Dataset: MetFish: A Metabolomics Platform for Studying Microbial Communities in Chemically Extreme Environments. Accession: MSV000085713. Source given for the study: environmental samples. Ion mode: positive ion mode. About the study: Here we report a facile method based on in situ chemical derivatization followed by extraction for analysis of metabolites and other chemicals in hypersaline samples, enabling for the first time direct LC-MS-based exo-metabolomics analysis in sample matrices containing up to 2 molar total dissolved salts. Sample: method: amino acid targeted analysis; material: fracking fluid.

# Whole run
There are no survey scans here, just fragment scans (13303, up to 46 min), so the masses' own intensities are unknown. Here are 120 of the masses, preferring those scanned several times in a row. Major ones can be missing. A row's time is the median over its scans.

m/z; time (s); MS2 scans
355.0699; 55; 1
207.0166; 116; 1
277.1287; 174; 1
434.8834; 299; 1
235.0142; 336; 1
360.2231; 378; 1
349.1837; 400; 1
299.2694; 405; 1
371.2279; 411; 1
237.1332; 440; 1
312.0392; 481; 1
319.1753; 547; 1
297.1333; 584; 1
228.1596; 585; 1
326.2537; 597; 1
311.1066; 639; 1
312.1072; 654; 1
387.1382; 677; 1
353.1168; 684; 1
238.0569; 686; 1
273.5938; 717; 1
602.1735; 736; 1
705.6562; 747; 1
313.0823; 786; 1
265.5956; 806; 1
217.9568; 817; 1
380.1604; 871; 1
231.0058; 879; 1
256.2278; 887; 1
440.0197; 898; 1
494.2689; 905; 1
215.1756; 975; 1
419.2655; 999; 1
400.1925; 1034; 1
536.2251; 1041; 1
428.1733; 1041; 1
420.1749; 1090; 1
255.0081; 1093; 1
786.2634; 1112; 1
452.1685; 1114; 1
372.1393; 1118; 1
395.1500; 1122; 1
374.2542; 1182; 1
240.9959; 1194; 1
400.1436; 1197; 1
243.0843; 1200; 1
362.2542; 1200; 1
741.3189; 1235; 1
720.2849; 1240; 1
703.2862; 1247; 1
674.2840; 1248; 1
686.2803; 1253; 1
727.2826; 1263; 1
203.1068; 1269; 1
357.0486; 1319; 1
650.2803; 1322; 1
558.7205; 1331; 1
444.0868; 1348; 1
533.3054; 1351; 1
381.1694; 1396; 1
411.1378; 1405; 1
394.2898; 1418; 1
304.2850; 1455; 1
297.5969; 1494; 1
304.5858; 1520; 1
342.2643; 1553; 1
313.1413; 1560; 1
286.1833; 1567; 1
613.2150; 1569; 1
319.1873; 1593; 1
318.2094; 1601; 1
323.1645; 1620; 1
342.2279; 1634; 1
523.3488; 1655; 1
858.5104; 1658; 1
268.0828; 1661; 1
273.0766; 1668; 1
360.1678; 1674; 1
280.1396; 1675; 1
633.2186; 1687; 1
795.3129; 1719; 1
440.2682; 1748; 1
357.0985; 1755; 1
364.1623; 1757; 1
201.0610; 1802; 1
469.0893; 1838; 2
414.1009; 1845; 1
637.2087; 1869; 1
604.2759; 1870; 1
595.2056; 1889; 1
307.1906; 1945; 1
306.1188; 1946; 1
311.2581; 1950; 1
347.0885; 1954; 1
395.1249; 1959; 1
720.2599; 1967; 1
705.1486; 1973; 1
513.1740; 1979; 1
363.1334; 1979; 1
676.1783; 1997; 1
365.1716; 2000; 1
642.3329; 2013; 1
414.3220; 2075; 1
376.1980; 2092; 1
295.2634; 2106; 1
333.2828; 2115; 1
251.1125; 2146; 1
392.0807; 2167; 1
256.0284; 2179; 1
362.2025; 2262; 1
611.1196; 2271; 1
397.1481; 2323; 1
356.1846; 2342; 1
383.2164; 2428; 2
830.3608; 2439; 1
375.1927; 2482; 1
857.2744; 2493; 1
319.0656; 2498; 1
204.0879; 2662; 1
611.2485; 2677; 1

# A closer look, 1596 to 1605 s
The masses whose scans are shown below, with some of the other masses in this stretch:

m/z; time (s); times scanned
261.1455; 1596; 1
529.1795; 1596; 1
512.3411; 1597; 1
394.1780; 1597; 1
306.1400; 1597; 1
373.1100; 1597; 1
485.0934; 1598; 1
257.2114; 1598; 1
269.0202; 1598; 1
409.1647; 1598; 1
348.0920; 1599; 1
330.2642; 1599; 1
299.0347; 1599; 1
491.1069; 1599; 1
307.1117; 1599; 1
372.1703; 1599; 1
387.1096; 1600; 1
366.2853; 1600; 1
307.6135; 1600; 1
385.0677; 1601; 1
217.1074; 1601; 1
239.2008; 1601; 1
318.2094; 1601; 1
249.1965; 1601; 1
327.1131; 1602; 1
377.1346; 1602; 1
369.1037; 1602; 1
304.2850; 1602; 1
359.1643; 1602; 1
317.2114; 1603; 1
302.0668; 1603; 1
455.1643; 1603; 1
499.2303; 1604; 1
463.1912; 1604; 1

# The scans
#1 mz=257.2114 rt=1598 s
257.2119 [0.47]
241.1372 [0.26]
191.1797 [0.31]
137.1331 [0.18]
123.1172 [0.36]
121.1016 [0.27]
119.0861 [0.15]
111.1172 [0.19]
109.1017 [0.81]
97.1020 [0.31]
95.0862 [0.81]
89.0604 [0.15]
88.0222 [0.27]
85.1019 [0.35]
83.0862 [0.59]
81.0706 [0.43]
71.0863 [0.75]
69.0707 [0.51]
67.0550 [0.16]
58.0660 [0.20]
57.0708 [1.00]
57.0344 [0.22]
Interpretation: Ion formula C15H29O3+; adduct and structure open. Likely class: Glycerolipids.
Peaks:
57.0344 = C3H5O+
57.0708 = C4H9+
67.0550 = C5H7+
69.0707 = C5H9+
71.0863 = C5H11+
81.0706 = C6H9+
83.0862 = C6H11+
85.1019 = C6H13+
95.0862 = C7H11+
97.1020 = C7H13+
109.1017 = C8H13+
111.1172 = C8H15+
119.0861 = C9H11+
121.1016 = C9H13+
123.1172 = C9H15+
137.1331 = C10H17+
191.1797 = C14H23+
257.2119 = C15H29O3+ precursor

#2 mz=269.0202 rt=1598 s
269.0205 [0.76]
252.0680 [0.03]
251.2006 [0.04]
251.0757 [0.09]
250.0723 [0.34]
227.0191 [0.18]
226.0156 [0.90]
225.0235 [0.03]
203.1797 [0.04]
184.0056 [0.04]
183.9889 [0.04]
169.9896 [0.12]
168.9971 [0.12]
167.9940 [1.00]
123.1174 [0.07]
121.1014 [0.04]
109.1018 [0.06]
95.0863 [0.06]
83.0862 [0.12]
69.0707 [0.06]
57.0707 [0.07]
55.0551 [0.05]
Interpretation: Mass differences fit HNCO to 226.0156. Low-mass fragments fit 57.0707 C4H9+, 55.0551 C4H7+. Formula: undetermined. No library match.

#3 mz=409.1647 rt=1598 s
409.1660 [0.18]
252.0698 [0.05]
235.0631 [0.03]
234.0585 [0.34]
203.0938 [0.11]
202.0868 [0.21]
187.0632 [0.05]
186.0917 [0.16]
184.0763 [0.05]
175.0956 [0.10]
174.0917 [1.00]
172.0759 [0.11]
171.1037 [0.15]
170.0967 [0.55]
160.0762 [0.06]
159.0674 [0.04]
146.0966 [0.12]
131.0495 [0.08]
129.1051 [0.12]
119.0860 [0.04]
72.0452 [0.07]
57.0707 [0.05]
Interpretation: Low-mass fragments fit 146.0966 C10H12N+, 72.0452 C3H6NO+, 57.0707 C4H9+. Formula: undetermined. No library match.

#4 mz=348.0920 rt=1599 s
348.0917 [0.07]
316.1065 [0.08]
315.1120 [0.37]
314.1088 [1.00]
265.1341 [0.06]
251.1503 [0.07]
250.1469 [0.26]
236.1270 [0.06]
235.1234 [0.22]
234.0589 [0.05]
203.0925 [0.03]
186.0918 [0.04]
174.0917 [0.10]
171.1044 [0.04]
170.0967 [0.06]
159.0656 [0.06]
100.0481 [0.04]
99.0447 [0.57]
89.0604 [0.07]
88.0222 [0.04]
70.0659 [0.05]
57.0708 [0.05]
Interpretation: Low-mass fragments fit 99.0447 C5H7O2+, 89.0604 C4H9O2+, 70.0659 C4H8N+, 57.0708 C4H9+. Formula: undetermined. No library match.

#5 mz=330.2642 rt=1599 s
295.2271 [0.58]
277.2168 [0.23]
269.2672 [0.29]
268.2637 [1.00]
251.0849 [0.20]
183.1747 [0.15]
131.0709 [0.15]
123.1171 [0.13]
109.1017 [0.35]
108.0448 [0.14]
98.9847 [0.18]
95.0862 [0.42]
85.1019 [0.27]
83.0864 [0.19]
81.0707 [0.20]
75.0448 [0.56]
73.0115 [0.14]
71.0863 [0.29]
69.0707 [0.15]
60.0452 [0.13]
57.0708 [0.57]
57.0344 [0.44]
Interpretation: Ion formula C18H36NO4+; adduct and structure open.
Peaks:
57.0344 = C3H5O+
57.0708 = C4H9+
69.0707 = C5H9+
71.0863 = C5H11+
75.0448 = C3H7O2+
81.0707 = C6H9+
83.0864 = C6H11+
85.1019 = C6H13+
95.0862 = C7H11+
109.1017 = C8H13+
123.1171 = C9H15+
131.0709 = C6H11O3+
183.1747 = C12H23O+
268.2637 = C17H34NO+
277.2168 = C18H29O2+
295.2271 = C18H31O3+

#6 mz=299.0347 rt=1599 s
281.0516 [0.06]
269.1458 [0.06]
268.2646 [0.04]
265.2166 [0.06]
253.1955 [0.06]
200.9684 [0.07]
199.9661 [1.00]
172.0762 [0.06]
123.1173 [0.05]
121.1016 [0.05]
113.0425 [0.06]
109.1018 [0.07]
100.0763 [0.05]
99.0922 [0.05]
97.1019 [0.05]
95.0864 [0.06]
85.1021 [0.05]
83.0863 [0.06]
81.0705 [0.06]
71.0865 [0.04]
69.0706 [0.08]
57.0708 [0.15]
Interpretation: Low-mass fragments fit 97.1019 C7H13+, 95.0864 C7H11+, 83.0863 C6H11+, 81.0705 C6H9+, 69.0706 C5H9+, 57.0708 C4H9+. Formula: undetermined. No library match.

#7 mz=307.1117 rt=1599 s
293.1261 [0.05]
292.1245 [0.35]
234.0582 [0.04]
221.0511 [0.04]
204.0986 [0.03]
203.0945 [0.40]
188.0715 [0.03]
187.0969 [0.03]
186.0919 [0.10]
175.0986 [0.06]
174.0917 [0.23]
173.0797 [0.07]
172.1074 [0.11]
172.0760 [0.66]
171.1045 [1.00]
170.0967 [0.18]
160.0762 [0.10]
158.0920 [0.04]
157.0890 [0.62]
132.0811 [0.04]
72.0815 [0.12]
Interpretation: Ion formula probably C15H19N2O3S+.
Peaks:
72.0815 = C4H10N+
157.0890 = C11H11N+•
160.0762 = C10H10NO+
172.0760 = C11H10NO+
186.0919 = C12H12NO+
203.0945 = C12H13NO2+•

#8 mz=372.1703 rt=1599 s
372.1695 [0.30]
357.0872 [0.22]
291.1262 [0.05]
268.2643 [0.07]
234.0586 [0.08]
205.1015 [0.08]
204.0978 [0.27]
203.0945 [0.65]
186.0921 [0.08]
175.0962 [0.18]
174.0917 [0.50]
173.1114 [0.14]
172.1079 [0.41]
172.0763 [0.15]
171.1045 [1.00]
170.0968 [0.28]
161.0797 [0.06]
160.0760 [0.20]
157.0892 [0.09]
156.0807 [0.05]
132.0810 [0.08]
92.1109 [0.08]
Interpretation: Low-mass fragments fit 132.0810 C9H10N+. Formula: undetermined. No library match.

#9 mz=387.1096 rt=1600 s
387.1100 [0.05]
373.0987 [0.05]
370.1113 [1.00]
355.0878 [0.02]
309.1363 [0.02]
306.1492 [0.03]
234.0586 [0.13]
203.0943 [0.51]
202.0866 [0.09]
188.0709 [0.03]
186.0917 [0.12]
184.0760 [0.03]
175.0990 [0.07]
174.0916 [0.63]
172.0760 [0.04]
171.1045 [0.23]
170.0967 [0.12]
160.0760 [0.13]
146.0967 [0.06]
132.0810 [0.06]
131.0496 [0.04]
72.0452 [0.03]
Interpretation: Ion C20H20NO5S+, likely [M+H]+ of C20H19NO5S; structure open. The selected precursor is its M+1 isotope peak.

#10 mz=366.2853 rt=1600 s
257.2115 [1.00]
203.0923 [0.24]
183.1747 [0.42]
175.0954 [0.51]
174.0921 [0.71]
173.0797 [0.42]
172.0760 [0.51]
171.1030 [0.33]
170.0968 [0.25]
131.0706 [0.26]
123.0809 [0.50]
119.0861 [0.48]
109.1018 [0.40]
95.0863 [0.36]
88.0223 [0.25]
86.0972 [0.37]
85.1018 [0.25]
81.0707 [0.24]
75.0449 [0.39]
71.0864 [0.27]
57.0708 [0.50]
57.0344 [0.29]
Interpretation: Ion formula C18H40NO6+; adduct and structure open. Likely class: Glycerolipids.
Peaks:
57.0344 = C3H5O+
57.0708 = C4H9+
71.0864 = C5H11+
75.0449 = C3H7O2+
81.0707 = C6H9+
85.1018 = C6H13+
95.0863 = C7H11+
109.1018 = C8H13+
119.0861 = C9H11+
123.0809 = C8H11O+
131.0706 = C6H11O3+
183.1747 = C12H23O+
257.2115 = C15H29O3+

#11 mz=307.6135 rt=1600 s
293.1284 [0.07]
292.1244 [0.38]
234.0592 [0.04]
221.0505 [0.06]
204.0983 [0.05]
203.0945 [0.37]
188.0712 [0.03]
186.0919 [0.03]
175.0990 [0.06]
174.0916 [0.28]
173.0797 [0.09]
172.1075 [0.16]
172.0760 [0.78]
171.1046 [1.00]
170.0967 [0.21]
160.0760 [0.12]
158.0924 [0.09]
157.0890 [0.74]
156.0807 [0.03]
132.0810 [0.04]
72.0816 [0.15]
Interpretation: Low-mass fragments fit 72.0816 C4H10N+. Formula: undetermined. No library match.

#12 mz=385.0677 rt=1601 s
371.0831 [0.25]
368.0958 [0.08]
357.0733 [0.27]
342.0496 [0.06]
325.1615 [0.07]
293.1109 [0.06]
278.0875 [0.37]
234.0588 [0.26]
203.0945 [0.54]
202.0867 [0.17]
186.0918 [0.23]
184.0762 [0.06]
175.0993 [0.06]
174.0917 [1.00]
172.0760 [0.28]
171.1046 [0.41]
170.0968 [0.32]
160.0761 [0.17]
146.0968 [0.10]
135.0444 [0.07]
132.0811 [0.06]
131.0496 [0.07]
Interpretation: Mass differences fit CO to 357.0733. Formula candidates: C19H17N2O3S2+ 0.70; C18H13N2O8+ 0.27. If right, neutral C19H16N2O3S2, [M+H]+. If C19H17N2O3S2+: fragments: 357.0733 C18H17N2O2S2+, 234.0588 C12H12NO2S+, 202.0867 C12H12NO2+, 186.0918 C12H12NO+, 184.0762 C12H10NO+, 172.0760 C11H10NO+, 160.0761 C10H10NO+, 146.0968 C10H12N+, 135.0444 C8H7O2+, 132.0811 C9H10N+, 131.0496 C9H7O+. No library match.

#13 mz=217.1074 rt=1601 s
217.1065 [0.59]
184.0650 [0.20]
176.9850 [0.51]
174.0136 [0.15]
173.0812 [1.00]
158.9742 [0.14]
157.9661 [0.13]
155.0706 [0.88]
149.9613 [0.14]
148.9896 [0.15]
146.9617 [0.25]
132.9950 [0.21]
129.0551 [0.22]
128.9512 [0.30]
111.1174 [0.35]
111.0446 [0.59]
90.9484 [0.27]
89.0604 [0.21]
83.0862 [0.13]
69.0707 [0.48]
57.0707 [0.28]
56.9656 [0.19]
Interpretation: Formula candidates: C10H17O5+ 0.55. If right, neutral C10H16O5, [M+H]+. If C10H17O5+: assigned ions: 173.0812 C8H13O4+, 155.0706 C8H11O3+, 129.0551 C6H9O3+, 111.1174 C8H15+, 111.0446 C6H7O2+, 89.0604 C4H9O2+, 83.0862 C6H11+, 69.0707 C5H9+, 57.0707 C4H9+. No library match.

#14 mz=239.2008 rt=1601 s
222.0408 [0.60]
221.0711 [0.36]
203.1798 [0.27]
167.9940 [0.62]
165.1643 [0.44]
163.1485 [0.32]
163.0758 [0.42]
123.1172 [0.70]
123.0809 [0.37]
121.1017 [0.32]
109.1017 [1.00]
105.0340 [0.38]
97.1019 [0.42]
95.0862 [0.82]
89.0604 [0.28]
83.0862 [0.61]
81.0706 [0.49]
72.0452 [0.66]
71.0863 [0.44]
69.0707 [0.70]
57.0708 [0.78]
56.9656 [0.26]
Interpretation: Ion C15H27O2+, likely [M+H]+ of C15H26O2; structure open.
Peaks:
57.0708 = C4H9+
69.0707 = C5H9+
71.0863 = C5H11+
81.0706 = C6H9+
83.0862 = C6H11+
95.0862 = C7H11+
97.1019 = C7H13+
109.1017 = C8H13+
121.1017 = C9H13+
123.0809 = C8H11O+
123.1172 = C9H15+
163.1485 = C12H19+
165.1643 = C12H21+
203.1798 = C15H23+

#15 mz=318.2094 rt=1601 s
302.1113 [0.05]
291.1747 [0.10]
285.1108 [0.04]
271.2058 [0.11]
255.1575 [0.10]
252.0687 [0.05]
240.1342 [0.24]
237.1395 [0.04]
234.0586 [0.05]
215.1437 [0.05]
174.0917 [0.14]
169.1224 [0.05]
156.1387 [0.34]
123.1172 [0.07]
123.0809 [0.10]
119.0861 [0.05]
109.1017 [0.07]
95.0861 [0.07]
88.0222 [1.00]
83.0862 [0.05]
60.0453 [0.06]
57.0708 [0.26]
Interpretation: Formula candidates: C16H32NO3S+ 0.67. If right, neutral C16H31NO3S, [M+H]+. If C16H32NO3S+: fragments: 169.1224 C10H17O2+, 156.1387 C9H18NO+, 123.1172 C9H15+, 123.0809 C8H11O+, 119.0861 C9H11+, 109.1017 C8H13+, 95.0861 C7H11+, 88.0222 C3H6NS+, 83.0862 C6H11+, 60.0453 C2H6NO+, 57.0708 C4H9+. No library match.

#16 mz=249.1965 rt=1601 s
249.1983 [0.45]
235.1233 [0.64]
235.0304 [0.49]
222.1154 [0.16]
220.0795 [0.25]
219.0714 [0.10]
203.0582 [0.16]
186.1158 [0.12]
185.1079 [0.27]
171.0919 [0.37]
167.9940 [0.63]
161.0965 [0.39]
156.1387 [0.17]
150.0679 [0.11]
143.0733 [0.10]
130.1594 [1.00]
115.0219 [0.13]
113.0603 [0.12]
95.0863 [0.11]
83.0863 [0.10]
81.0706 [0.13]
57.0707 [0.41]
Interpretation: Ion formula probably C15H25N2O+.

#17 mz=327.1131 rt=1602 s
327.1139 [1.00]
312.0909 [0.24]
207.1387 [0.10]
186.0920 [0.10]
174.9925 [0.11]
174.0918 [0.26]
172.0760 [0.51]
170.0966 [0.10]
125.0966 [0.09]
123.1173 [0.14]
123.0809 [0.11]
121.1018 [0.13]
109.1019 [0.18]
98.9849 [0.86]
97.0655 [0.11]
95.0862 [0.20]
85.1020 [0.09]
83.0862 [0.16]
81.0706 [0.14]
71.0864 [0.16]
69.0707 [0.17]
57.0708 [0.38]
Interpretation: Low-mass fragments fit 125.0966 C8H13O+, 123.1173 C9H15+, 123.0809 C8H11O+, 121.1018 C9H13+, 109.1019 C8H13+, 97.0655 C6H9O+, 95.0862 C7H11+, 85.1020 C6H13+, 83.0862 C6H11+, 81.0706 C6H9+, 71.0864 C5H11+, 69.0707 C5H9+, 57.0708 C4H9+. Formula: undetermined. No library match.

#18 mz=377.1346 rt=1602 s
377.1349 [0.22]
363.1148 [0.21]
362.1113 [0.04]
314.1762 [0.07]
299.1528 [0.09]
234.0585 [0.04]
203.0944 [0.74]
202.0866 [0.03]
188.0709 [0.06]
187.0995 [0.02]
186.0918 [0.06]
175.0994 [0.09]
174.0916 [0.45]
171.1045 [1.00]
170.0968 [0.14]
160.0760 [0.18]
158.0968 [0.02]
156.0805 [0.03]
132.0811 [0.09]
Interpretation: Formula candidates: C18H21N2O7+ 0.66. If right, neutral C18H20N2O7, [M+H]+. If C18H21N2O7+: peaks explained: 188.0709 C11H10NO2+, 186.0918 C12H12NO+, 160.0760 C10H10NO+, 132.0811 C9H10N+. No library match.

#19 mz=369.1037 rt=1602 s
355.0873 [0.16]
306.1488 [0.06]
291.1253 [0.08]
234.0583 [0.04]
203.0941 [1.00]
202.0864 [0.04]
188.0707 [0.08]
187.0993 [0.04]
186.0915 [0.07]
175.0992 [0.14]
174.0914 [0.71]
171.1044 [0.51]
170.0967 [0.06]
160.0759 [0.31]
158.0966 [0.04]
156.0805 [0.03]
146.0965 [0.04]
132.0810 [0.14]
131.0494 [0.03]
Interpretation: Low-mass fragments fit 132.0810 C9H10N+. Formula: undetermined. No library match.

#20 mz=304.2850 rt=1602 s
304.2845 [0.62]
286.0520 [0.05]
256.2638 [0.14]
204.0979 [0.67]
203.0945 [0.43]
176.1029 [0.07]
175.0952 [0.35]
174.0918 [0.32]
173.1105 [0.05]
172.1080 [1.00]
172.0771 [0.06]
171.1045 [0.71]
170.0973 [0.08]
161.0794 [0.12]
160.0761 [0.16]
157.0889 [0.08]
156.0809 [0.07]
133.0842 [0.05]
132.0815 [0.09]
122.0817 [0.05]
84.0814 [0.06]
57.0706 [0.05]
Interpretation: Low-mass fragments fit 122.0817 C4H12NO3+, 84.0814 C5H10N+. Formula: undetermined. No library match.

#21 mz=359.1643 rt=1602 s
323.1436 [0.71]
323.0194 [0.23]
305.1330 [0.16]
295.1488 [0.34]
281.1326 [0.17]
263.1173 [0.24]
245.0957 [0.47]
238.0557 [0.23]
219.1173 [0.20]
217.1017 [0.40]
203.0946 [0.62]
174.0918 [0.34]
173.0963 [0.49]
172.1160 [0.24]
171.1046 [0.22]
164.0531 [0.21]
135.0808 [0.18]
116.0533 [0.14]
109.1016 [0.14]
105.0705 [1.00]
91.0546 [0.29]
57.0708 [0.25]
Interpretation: Mass differences fit 2 H2O to 323.1436, 3 H2O to 305.1330, CH2O2 + H2O to 295.1488. Low-mass fragments fit 109.1016 C8H13+, 105.0705 C8H9+, 91.0546 C7H7+, 57.0708 C4H9+. Possible markers: 91.0546 (benzyl or tropylium). Formula candidates: C16H27N2O5S+ 0.44. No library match.

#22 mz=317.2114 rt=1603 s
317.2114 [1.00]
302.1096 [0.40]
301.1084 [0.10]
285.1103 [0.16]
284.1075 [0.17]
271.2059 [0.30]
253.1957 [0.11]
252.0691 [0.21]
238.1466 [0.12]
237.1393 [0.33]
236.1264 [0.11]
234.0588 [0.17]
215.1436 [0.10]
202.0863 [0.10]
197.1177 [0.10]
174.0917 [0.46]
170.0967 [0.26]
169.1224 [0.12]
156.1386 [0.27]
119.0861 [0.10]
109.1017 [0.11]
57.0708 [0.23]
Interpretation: Ion formula C20H29O3+; adduct and structure open.

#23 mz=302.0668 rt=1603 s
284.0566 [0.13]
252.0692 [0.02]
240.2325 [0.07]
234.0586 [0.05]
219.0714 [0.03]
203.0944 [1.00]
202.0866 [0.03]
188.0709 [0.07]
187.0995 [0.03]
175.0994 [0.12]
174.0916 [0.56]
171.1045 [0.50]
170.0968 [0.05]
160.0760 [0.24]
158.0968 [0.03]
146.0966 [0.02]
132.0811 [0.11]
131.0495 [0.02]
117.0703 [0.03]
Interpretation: Mass differences fit H2O to 284.0566. Low-mass fragments fit 132.0811 C9H10N+. Formula: undetermined. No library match.

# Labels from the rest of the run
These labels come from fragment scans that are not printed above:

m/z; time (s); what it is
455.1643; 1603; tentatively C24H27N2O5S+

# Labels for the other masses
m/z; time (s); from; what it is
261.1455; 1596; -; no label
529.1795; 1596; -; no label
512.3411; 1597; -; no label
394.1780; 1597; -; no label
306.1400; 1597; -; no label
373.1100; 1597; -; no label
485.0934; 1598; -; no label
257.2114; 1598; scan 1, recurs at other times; C15H29O3+ (perhaps background, or a peak's tail)
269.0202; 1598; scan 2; no label
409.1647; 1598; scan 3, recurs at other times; no label (perhaps background, or a peak's tail)
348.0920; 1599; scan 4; no label
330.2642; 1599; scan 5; C18H36NO4+
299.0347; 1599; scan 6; no label
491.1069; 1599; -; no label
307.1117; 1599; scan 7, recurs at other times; tentatively C15H19N2O3S+ (perhaps background, or a peak's tail)
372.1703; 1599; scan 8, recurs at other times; no label (perhaps background, or a peak's tail)
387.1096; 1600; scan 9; perhaps an isotope peak of C20H20NO5S+
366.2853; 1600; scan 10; C18H40NO6+
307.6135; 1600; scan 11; no label
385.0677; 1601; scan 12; no label
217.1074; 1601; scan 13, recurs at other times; no label (perhaps background, or a peak's tail)
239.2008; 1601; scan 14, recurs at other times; probably C15H26O2 [M+H]+ (perhaps background, or a peak's tail)
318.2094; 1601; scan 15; no label
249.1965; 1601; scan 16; tentatively C15H25N2O+
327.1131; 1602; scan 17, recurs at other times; no label (perhaps background, or a peak's tail)
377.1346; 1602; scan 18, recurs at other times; no label (perhaps background, or a peak's tail)
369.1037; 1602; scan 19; no label
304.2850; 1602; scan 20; no label
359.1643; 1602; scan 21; no label
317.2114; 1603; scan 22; probably C20H29O3+
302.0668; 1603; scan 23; no label
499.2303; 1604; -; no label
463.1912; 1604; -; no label